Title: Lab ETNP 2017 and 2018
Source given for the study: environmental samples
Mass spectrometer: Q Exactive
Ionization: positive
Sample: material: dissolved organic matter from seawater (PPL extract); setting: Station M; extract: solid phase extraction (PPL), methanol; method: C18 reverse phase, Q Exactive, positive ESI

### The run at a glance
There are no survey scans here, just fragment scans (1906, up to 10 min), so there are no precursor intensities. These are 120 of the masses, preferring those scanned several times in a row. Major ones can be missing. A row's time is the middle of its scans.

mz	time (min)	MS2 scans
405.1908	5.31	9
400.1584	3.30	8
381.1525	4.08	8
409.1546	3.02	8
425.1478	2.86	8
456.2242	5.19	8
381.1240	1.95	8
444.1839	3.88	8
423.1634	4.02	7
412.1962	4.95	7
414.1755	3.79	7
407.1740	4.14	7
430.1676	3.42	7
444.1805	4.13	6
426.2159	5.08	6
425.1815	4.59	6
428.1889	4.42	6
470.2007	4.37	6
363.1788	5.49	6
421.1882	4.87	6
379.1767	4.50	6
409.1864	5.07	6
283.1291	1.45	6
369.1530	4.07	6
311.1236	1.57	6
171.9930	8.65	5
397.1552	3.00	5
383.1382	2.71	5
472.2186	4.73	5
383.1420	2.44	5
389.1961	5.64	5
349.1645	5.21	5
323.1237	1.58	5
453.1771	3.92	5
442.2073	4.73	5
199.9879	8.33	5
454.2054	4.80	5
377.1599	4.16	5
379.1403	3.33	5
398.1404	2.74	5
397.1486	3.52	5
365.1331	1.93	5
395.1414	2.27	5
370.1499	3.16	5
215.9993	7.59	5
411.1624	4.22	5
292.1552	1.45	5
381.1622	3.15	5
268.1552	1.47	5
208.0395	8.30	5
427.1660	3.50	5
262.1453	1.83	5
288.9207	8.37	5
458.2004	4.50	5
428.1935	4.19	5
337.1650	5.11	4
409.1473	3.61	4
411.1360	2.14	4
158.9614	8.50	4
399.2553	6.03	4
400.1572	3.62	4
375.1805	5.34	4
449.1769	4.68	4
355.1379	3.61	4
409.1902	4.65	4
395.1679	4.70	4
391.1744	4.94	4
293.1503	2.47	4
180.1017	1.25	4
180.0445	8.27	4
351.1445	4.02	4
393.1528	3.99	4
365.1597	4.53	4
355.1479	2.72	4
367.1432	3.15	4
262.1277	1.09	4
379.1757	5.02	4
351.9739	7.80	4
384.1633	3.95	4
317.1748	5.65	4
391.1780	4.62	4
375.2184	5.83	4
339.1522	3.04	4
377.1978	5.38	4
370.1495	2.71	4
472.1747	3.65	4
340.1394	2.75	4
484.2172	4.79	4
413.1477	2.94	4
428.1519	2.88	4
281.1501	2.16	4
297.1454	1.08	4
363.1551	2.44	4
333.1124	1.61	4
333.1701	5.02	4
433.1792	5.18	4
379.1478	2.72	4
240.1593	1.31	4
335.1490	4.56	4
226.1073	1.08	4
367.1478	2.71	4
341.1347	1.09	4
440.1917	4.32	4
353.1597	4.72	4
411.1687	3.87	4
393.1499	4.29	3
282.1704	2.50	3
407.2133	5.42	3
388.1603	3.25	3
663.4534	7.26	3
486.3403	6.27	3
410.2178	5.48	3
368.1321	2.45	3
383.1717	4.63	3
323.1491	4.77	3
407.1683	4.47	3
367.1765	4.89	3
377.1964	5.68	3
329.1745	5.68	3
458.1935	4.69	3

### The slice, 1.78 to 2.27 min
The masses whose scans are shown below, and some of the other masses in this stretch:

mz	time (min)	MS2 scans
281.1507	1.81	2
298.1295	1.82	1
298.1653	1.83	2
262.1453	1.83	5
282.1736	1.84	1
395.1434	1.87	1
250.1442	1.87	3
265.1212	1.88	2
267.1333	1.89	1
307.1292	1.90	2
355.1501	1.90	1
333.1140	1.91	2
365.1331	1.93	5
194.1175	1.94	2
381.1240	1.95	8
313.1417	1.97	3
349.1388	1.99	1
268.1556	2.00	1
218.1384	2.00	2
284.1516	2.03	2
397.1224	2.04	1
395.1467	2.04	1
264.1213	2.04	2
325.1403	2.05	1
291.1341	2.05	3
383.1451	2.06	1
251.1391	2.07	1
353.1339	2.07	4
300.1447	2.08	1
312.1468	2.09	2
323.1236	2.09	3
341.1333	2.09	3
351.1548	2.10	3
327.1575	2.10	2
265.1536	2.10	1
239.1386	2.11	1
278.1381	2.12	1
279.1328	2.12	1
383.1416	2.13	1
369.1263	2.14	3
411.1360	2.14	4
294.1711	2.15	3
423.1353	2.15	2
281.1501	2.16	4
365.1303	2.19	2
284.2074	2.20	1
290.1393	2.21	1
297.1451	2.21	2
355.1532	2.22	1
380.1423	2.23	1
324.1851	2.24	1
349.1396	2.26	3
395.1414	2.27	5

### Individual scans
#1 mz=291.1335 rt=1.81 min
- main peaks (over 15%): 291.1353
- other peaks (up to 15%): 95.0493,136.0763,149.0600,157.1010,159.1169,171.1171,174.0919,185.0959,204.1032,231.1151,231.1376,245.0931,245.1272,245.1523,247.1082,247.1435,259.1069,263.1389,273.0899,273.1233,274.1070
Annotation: Best ion formula, uncertain: C15H19N2O4+. Estimated probability 0.74.
Peaks:
95.0493: C6H7O+
136.0763: C8H10NO+
149.0600: C9H9O2+
157.1010: C12H13+
159.1169: C12H15+
171.1171: C13H15+
174.0919: C11H12NO+
185.0959: C13H13O+
245.0931: C13H13N2O3+ (C2H6O lost)
247.1082: C13H15N2O3+ (C2H4O lost)
247.1435: C14H19N2O2+ (CO2 lost)
259.1069: C14H15N2O3+ (CH4O lost)
263.1389: C14H19N2O3+ (CO lost)
273.1233: C15H17N2O3+ (H2O lost)
274.1070: C15H16NO4+ (NH3 lost)
291.1353: precursor

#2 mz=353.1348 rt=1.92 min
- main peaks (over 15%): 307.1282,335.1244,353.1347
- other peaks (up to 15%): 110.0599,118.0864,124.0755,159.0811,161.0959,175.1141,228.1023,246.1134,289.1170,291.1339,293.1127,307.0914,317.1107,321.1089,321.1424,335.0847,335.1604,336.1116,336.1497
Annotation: Best ion formula, uncertain: C16H21N2O7+. Estimated probability 0.52.
Peaks:
110.0599: C6H8NO+
118.0864: C5H12NO2+
124.0755: C7H10NO+
159.0811: C11H11O+
161.0959: C11H13O+
228.1023: C14H14NO2+
246.1134: C14H16NO3+
289.1170: C15H17N2O4+ (CH2O2 + H2O lost)
291.1339: C15H19N2O4+ (CH2O3 lost)
293.1127: C14H17N2O5+ (C2H4O2 lost)
307.0914: C14H15N2O6+ (C2H6O lost)
307.1282: C15H19N2O5+ (CH2O2 lost)
321.1089: C15H17N2O6+ (CH4O lost)
335.1244: C16H19N2O6+ (H2O lost)
353.1347: precursor

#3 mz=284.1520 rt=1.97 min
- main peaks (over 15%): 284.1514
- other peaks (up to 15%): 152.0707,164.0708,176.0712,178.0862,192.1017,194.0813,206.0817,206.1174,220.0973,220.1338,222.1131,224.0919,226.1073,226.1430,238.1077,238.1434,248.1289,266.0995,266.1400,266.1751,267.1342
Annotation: No annotation.

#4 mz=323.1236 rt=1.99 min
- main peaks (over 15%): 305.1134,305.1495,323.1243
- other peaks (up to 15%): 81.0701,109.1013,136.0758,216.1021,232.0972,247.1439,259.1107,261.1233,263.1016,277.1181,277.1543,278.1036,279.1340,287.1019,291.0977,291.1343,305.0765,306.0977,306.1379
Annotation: The ion is C15H19N2O6+. Estimated probability 0.99.
Peaks:
81.0701: C6H9+
109.1013: C8H13+
136.0758: C8H10NO+
216.1021: C13H14NO2+
232.0972: C13H14NO3+ (C2H5NO3 lost)
261.1233: C14H17N2O3+ (CH2O3 lost)
263.1016: C13H15N2O4+ (C2H4O2 lost)
277.1181: C14H17N2O4+ (CH2O2 lost)
278.1036: C14H16NO5+ (CH3NO lost)
279.1340: C14H19N2O4+ (CO2 lost)
287.1019: C15H15N2O4+ (2 H2O lost)
291.0977: C14H15N2O5+ (CH4O lost)
305.1134: C15H17N2O5+ (H2O lost)
306.0977: C15H16NO6+ (NH3 lost)
323.1243: precursor

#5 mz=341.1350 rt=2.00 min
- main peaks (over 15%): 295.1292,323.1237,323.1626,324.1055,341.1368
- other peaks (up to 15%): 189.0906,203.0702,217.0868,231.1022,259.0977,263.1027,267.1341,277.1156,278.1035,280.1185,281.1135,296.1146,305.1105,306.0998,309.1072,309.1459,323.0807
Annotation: Precursor loses H2O to 323.1237, CH2O2 to 295.1292, C2H4O2 to 281.1135, C2H2O3 to 267.1341.

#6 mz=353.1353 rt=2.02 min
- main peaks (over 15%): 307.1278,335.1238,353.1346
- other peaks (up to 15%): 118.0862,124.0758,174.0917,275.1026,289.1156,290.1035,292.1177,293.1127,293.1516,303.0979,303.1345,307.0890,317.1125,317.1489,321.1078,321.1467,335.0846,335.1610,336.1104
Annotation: Best ion formula, uncertain: C16H21N2O7+. This scan alone may not settle the call. Estimated probability 0.83.
Peaks:
118.0862: C5H12NO2+
124.0758: C7H10NO+
174.0917: C11H12NO+
275.1026: C14H15N2O4+ (C2H6O3 lost)
289.1156: C12H19NO7+•
290.1035: C15H16NO5+ (CH5NO2 lost)
292.1177: C15H18NO5+ (CH3NO2 lost)
293.1127: C14H17N2O5+ (C2H4O2 lost)
303.0979: C15H15N2O5+
307.1278: C15H19N2O5+ (CH2O2 lost)
317.1125: C16H17N2O5+ (2 H2O lost)
321.1078: C15H17N2O6+ (CH4O lost)
335.1238: C16H19N2O6+ (H2O lost)
353.1346: precursor

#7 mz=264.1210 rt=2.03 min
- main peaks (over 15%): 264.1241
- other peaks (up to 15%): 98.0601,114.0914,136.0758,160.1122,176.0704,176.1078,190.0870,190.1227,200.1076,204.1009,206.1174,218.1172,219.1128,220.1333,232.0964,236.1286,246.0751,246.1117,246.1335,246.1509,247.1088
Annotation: Precursor loses H2O to 246.1117, C2H4O2 to 204.1009. Small ions: 136.0758 C8H10NO+, 114.0914 C6H12NO+, 98.0601 C5H8NO+.

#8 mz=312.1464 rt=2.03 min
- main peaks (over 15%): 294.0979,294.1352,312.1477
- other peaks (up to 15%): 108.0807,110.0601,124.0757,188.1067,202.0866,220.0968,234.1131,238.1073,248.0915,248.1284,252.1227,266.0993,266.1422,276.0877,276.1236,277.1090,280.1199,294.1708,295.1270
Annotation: C15H22NO6+; most likely C15H21NO6 as [M+H]+. No structure assigned. Estimated probability 0.87.
Peaks:
108.0807: C7H10N+
110.0601: C6H8NO+
124.0757: C7H10NO+
188.1067: C12H14NO+
202.0866: C12H12NO2+
220.0968: C12H14NO3+ (C3H8O3 lost)
234.1131: C13H16NO3+ (C2H6O3 lost)
238.1073: C12H16NO4+ (C3H6O2 lost)
248.0915: C13H14NO4+
248.1284: C14H18NO3+ (CH2O2 + H2O lost)
252.1227: C13H18NO4+ (C2H4O2 lost)
276.1236: C15H18NO4+ (2 H2O lost)
294.1352: C15H20NO5+ (H2O lost)
312.1477: precursor
Candidates for C15H21NO6 [M+H]+, with the chance of each:
Domoic acid, CC(=CC=CC(C)C(=O)O)C1CNC(C(=O)O)C1CC(=O)O, p=38%
other, p=62%

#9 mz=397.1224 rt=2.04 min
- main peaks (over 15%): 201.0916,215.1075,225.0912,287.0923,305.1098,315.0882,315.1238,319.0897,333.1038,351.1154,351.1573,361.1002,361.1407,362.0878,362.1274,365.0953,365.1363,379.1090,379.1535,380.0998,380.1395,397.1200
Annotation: Precursor loses CH4O to 365.0953, 2 H2O to 361.1002.

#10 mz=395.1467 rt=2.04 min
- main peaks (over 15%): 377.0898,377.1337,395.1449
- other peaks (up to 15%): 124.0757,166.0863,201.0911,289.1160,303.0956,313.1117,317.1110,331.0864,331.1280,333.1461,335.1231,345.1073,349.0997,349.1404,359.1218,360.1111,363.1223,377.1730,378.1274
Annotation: Best ion formula, uncertain: C18H23N2O8+. This scan alone may not settle the call. Estimated probability 0.64.
Peaks:
124.0757: C7H10NO+
166.0863: C9H12NO2+
201.0911: C13H13O2+
289.1160: C12H19NO7+•
303.0956: C12H17NO8+•
317.1110: C13H19NO8+•
331.1280: C17H19N2O5+ (CH2O2 + H2O lost)
333.1461: C17H21N2O5+ (CH2O3 lost)
335.1231: C16H19N2O6+ (C2H4O2 lost)
345.1073: C17H17N2O6+
349.1404: C17H21N2O6+ (CH2O2 lost)
377.1337: C18H21N2O7+ (H2O lost)
395.1449: precursor

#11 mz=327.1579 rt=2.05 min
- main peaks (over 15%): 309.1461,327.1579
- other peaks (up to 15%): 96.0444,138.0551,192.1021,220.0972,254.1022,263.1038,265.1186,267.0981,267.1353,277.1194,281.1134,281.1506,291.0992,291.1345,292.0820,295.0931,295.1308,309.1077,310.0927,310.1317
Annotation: Precursor loses NH3 to 310.1317, CH4O to 295.1308. Small ions: 138.0551 C7H8NO2+, 96.0444 C5H6NO+.

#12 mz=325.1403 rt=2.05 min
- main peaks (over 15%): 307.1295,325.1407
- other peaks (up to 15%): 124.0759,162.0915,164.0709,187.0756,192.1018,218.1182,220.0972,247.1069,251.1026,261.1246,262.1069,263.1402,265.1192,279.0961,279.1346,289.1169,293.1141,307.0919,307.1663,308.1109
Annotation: C15H21N2O6+; most likely C15H20N2O6 as [M+H]+. No structure assigned. Estimated probability 0.73.
Peaks:
124.0759: C7H10NO+
162.0915: C10H12NO+
164.0709: C9H10NO2+
187.0756: C12H11O2+
192.1018: C11H14NO2+
218.1182: C13H16NO2+
220.0972: C12H14NO3+
247.1069: C13H15N2O3+ (C2H6O3 lost)
251.1026: C12H15N2O4+ (C3H6O2 lost)
261.1246: C14H17N2O3+ (CH2O2 + H2O lost)
262.1069: C14H16NO4+ (CH5NO2 lost)
263.1402: C14H19N2O3+ (CH2O3 lost)
265.1192: C13H17N2O4+ (C2H4O2 lost)
279.1346: C14H19N2O4+ (CH2O2 lost)
293.1141: C14H17N2O5+ (CH4O lost)
307.1295: C15H19N2O5+ (H2O lost)
325.1407: precursor

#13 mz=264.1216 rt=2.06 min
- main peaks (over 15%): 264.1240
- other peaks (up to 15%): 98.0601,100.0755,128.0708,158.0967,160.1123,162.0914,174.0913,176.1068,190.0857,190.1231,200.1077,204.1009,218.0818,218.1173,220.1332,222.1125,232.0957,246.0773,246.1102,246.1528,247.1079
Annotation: The ion is C14H18NO4+. Estimated probability 1.00.
Peaks:
98.0601: C5H8NO+
100.0755: C5H10NO+
128.0708: C6H10NO2+
158.0967: C11H12N+
160.1123: C11H14N+
162.0914: C10H12NO+
174.0913: C11H12NO+ (C3H6O3 lost)
176.1068: C11H14NO+ (C3H4O3 lost)
190.0857: C11H12NO2+ (C3H6O2 lost)
190.1231: C12H16NO+ (C2H2O3 lost)
200.1077: C13H14NO+ (CH2O2 + H2O lost)
218.0818: C12H12NO3+ (C2H6O lost)
218.1173: C13H16NO2+ (CH2O2 lost)
220.1332: C13H18NO2+ (CO2 lost)
222.1125: C12H16NO3+ (C2H2O lost)
264.1240: precursor

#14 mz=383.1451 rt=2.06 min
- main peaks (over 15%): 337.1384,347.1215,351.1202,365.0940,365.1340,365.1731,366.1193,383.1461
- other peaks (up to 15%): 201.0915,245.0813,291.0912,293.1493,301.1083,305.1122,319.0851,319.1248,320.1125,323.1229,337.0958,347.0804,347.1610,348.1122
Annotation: Best ion formula, uncertain: C17H23N2O8+. Estimated probability 0.66.
Peaks:
201.0915: C13H13O2+
245.0813: C14H13O4+
293.1493: C15H21N2O4+ (C2H2O4 lost)
305.1122: C15H17N2O5+ (C2H6O3 lost)
319.1248: C13H21NO8+•
320.1125: C16H18NO6+ (CH5NO2 lost)
323.1229: C15H19N2O6+ (C2H4O2 lost)
337.1384: C16H21N2O6+ (CH2O2 lost)
351.1202: C16H19N2O7+ (CH4O lost)
365.1340: C17H21N2O7+ (H2O lost)
366.1193: C17H20NO8+ (NH3 lost)
383.1461: precursor

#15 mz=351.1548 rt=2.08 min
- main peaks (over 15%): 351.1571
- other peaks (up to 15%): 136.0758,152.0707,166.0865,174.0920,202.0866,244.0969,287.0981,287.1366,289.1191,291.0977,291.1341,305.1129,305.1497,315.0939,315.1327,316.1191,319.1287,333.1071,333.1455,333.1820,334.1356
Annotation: Best ion formula, uncertain: C17H23N2O6+. Estimated probability 0.75.
Peaks:
136.0758: C8H10NO+
152.0707: C8H10NO2+
166.0865: C9H12NO2+
174.0920: C11H12NO+
202.0866: C12H12NO2+
244.0969: C14H14NO3+
287.1366: C13H21NO6+•
289.1191: C15H17N2O4+ (C2H6O2 lost)
291.0977: C14H15N2O5+ (C3H8O lost)
291.1341: C15H19N2O4+ (C2H4O2 lost)
305.1129: C15H17N2O5+ (C2H6O lost)
305.1497: C16H21N2O4+ (CH2O2 lost)
315.1327: C17H19N2O4+ (2 H2O lost)
316.1191: C17H18NO5+ (H2O + NH3 lost)
319.1287: C16H19N2O5+ (CH4O lost)
333.1455: C17H21N2O5+ (H2O lost)
351.1571: precursor

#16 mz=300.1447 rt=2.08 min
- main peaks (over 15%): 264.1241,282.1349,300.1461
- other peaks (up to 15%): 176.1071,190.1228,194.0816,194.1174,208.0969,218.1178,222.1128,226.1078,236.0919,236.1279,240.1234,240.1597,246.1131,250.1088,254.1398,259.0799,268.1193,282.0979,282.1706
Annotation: The ion is C14H22NO6+. Estimated probability 0.94.
Peaks:
176.1071: C11H14NO+
190.1228: C12H16NO+
194.0816: C10H12NO3+
194.1174: C11H16NO2+
208.0969: C11H14NO3+ (C3H8O3 lost)
218.1178: C13H16NO2+
222.1128: C12H16NO3+ (C2H6O3 lost)
226.1078: C11H16NO4+ (C3H6O2 lost)
236.0919: C12H14NO4+
236.1279: C13H18NO3+ (CH2O2 + H2O lost)
240.1234: C12H18NO4+ (C2H4O2 lost)
246.1131: C14H16NO3+ (3 H2O lost)
254.1398: C13H20NO4+ (CH2O2 lost)
264.1241: C14H18NO4+ (2 H2O lost)
268.1193: C13H18NO5+ (CH4O lost)
282.1349: C14H20NO5+ (H2O lost)
300.1461: precursor

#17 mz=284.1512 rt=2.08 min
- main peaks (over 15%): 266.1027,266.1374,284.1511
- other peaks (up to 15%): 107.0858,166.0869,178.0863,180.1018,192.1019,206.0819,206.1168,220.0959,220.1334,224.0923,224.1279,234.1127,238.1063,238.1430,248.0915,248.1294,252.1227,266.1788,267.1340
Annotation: Precursor loses 2 H2O to 248.1294. Small ions: 166.0869 C9H12NO2+, 107.0858 C8H11+.

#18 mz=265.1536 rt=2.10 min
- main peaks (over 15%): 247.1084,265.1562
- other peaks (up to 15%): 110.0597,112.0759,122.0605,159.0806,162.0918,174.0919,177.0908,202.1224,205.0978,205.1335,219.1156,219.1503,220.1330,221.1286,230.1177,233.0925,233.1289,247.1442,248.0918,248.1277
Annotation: The ion is C14H21N2O3+. Estimated probability 0.97.
Peaks:
110.0597: C6H8NO+
112.0759: C6H10NO+
122.0605: C7H8NO+
159.0806: C11H11O+
162.0918: C10H12NO+
174.0919: C11H12NO+ (C3H9NO2 lost)
177.0908: C11H13O2+ (C3H8N2O lost)
202.1224: C13H16NO+ (CH5NO2 lost)
205.0978: C11H13N2O2+ (C3H8O lost)
205.1335: C12H17N2O+ (C2H4O2 lost)
219.1503: C13H19N2O+ (CH2O2 lost)
220.1330: C13H18NO2+ (CH3NO lost)
221.1286: C12H17N2O2+ (C2H4O lost)
230.1177: C14H16NO2+ (H2O + NH3 lost)
233.1289: C13H17N2O2+ (CH4O lost)
247.1442: C14H19N2O2+ (H2O lost)
248.1277: C14H18NO3+ (NH3 lost)
265.1562: precursor

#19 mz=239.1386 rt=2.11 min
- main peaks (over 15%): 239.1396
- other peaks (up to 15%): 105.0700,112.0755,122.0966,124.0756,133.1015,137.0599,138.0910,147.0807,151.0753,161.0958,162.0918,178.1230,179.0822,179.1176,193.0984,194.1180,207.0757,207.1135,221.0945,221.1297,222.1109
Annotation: Best ion formula, uncertain: C12H19N2O3+. Estimated probability 0.81.
Peaks:
105.0700: C8H9+
112.0755: C6H10NO+
122.0966: C8H12N+
124.0756: C7H10NO+
133.1015: C10H13+
137.0599: C8H9O2+
138.0910: C8H12NO+
147.0807: C10H11O+ (C2H8N2O2 lost)
151.0753: C9H11O2+ (C3H8N2O lost)
161.0958: C11H13O+ (CH6N2O2 lost)
162.0918: C10H12NO+ (C2H7NO2 lost)
178.1230: C11H16NO+ (CH3NO2 lost)
179.0822: C9H11N2O2+ (C3H8O lost)
179.1176: C10H15N2O+ (C2H4O2 lost)
194.1180: C11H16NO2+ (CH3NO lost)
207.1135: C11H15N2O2+ (CH4O lost)
239.1396: precursor

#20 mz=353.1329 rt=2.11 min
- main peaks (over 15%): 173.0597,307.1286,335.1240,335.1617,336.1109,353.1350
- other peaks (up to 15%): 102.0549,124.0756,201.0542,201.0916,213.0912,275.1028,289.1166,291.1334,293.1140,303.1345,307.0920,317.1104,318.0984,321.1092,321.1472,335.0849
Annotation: Best ion formula, uncertain: C16H21N2O7+. This scan alone may not settle the call. Estimated probability 0.86.
Peaks:
102.0549: C4H8NO2+
124.0756: C7H10NO+
173.0597: C11H9O2+
201.0542: C12H9O3+
201.0916: C13H13O2+
213.0912: C14H13O2+
275.1028: C14H15N2O4+ (C2H6O3 lost)
289.1166: C12H19NO7+•
291.1334: C15H19N2O4+ (CH2O3 lost)
293.1140: C14H17N2O5+ (C2H4O2 lost)
307.0920: C14H15N2O6+ (C2H6O lost)
307.1286: C15H19N2O5+ (CH2O2 lost)
318.0984: C16H16NO6+ (H2O + NH3 lost)
321.1092: C15H17N2O6+ (CH4O lost)
335.1240: C16H19N2O6+ (H2O lost)
353.1350: precursor

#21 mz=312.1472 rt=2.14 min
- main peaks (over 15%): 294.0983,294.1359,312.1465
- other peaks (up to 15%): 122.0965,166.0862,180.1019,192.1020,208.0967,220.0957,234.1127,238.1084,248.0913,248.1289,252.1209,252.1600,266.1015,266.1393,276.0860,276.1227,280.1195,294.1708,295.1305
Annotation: Precursor loses H2O to 294.1359. Small ions: 122.0965 C8H12N+.

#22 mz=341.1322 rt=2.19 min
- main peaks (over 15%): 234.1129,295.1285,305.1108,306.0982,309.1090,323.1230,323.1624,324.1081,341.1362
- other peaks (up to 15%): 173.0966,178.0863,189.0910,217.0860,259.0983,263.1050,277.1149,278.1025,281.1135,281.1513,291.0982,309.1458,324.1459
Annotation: Likely metal adduct ion. Estimated probability 0.56.

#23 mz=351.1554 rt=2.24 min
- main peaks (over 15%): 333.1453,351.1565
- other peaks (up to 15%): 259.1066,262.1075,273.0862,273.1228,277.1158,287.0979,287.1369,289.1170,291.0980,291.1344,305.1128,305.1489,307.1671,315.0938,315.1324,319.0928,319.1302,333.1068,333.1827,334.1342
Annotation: Best ion formula, uncertain: C17H23N2O6+. Estimated probability 0.75.
Peaks:
259.1066: C14H15N2O3+ (C3H8O3 lost)
262.1075: C14H16NO4+ (C3H7NO2 lost)
273.0862: C14H13N2O4+
273.1228: C15H17N2O3+ (C2H6O3 lost)
287.1369: C13H21NO6+•
289.1170: C15H17N2O4+ (C2H6O2 lost)
291.0980: C14H15N2O5+ (C3H8O lost)
291.1344: C15H19N2O4+ (C2H4O2 lost)
305.1128: C15H17N2O5+ (C2H6O lost)
305.1489: C16H21N2O4+ (CH2O2 lost)
319.1302: C16H19N2O5+ (CH4O lost)
333.1453: C17H21N2O5+ (H2O lost)
351.1565: precursor

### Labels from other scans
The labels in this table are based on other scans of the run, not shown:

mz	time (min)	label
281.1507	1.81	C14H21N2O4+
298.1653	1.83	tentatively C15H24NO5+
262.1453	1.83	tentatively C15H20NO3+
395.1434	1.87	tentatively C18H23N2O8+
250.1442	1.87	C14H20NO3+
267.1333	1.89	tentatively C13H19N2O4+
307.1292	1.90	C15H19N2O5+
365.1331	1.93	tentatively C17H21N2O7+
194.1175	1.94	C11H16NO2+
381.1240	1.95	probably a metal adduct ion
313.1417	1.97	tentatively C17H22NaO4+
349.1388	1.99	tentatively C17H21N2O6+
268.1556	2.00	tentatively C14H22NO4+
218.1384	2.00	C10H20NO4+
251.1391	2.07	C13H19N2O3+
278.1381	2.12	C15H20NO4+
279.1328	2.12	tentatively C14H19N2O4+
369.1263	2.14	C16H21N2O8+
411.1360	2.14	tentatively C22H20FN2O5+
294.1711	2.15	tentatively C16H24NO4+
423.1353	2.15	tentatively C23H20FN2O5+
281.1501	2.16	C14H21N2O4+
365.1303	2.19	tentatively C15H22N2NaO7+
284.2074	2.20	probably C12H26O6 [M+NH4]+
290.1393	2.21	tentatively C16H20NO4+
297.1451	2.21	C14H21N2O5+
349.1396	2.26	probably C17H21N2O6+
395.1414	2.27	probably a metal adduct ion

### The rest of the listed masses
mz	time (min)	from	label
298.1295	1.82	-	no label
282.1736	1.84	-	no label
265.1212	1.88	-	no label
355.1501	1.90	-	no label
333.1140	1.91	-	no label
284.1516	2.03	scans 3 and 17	no label
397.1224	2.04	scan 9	no label
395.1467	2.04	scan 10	tentatively C18H23N2O8+
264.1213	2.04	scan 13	C14H18NO4+
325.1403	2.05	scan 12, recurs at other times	probably C15H20N2O6 [M+H]+ (perhaps background, or a peak's tail)
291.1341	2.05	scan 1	tentatively C15H19N2O4+
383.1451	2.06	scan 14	tentatively C17H23N2O8+
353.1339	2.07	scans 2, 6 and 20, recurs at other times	tentatively C16H21N2O7+ (perhaps background, or a peak's tail)
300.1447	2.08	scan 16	C14H22NO6+
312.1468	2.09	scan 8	probably C15H21NO6 [M+H]+
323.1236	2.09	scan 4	C15H19N2O6+
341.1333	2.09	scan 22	probably a metal adduct ion
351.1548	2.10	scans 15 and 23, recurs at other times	tentatively C17H23N2O6+ (perhaps background, or a peak's tail)
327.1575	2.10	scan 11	no label
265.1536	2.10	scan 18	C14H21N2O3+
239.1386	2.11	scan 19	tentatively C12H19N2O3+
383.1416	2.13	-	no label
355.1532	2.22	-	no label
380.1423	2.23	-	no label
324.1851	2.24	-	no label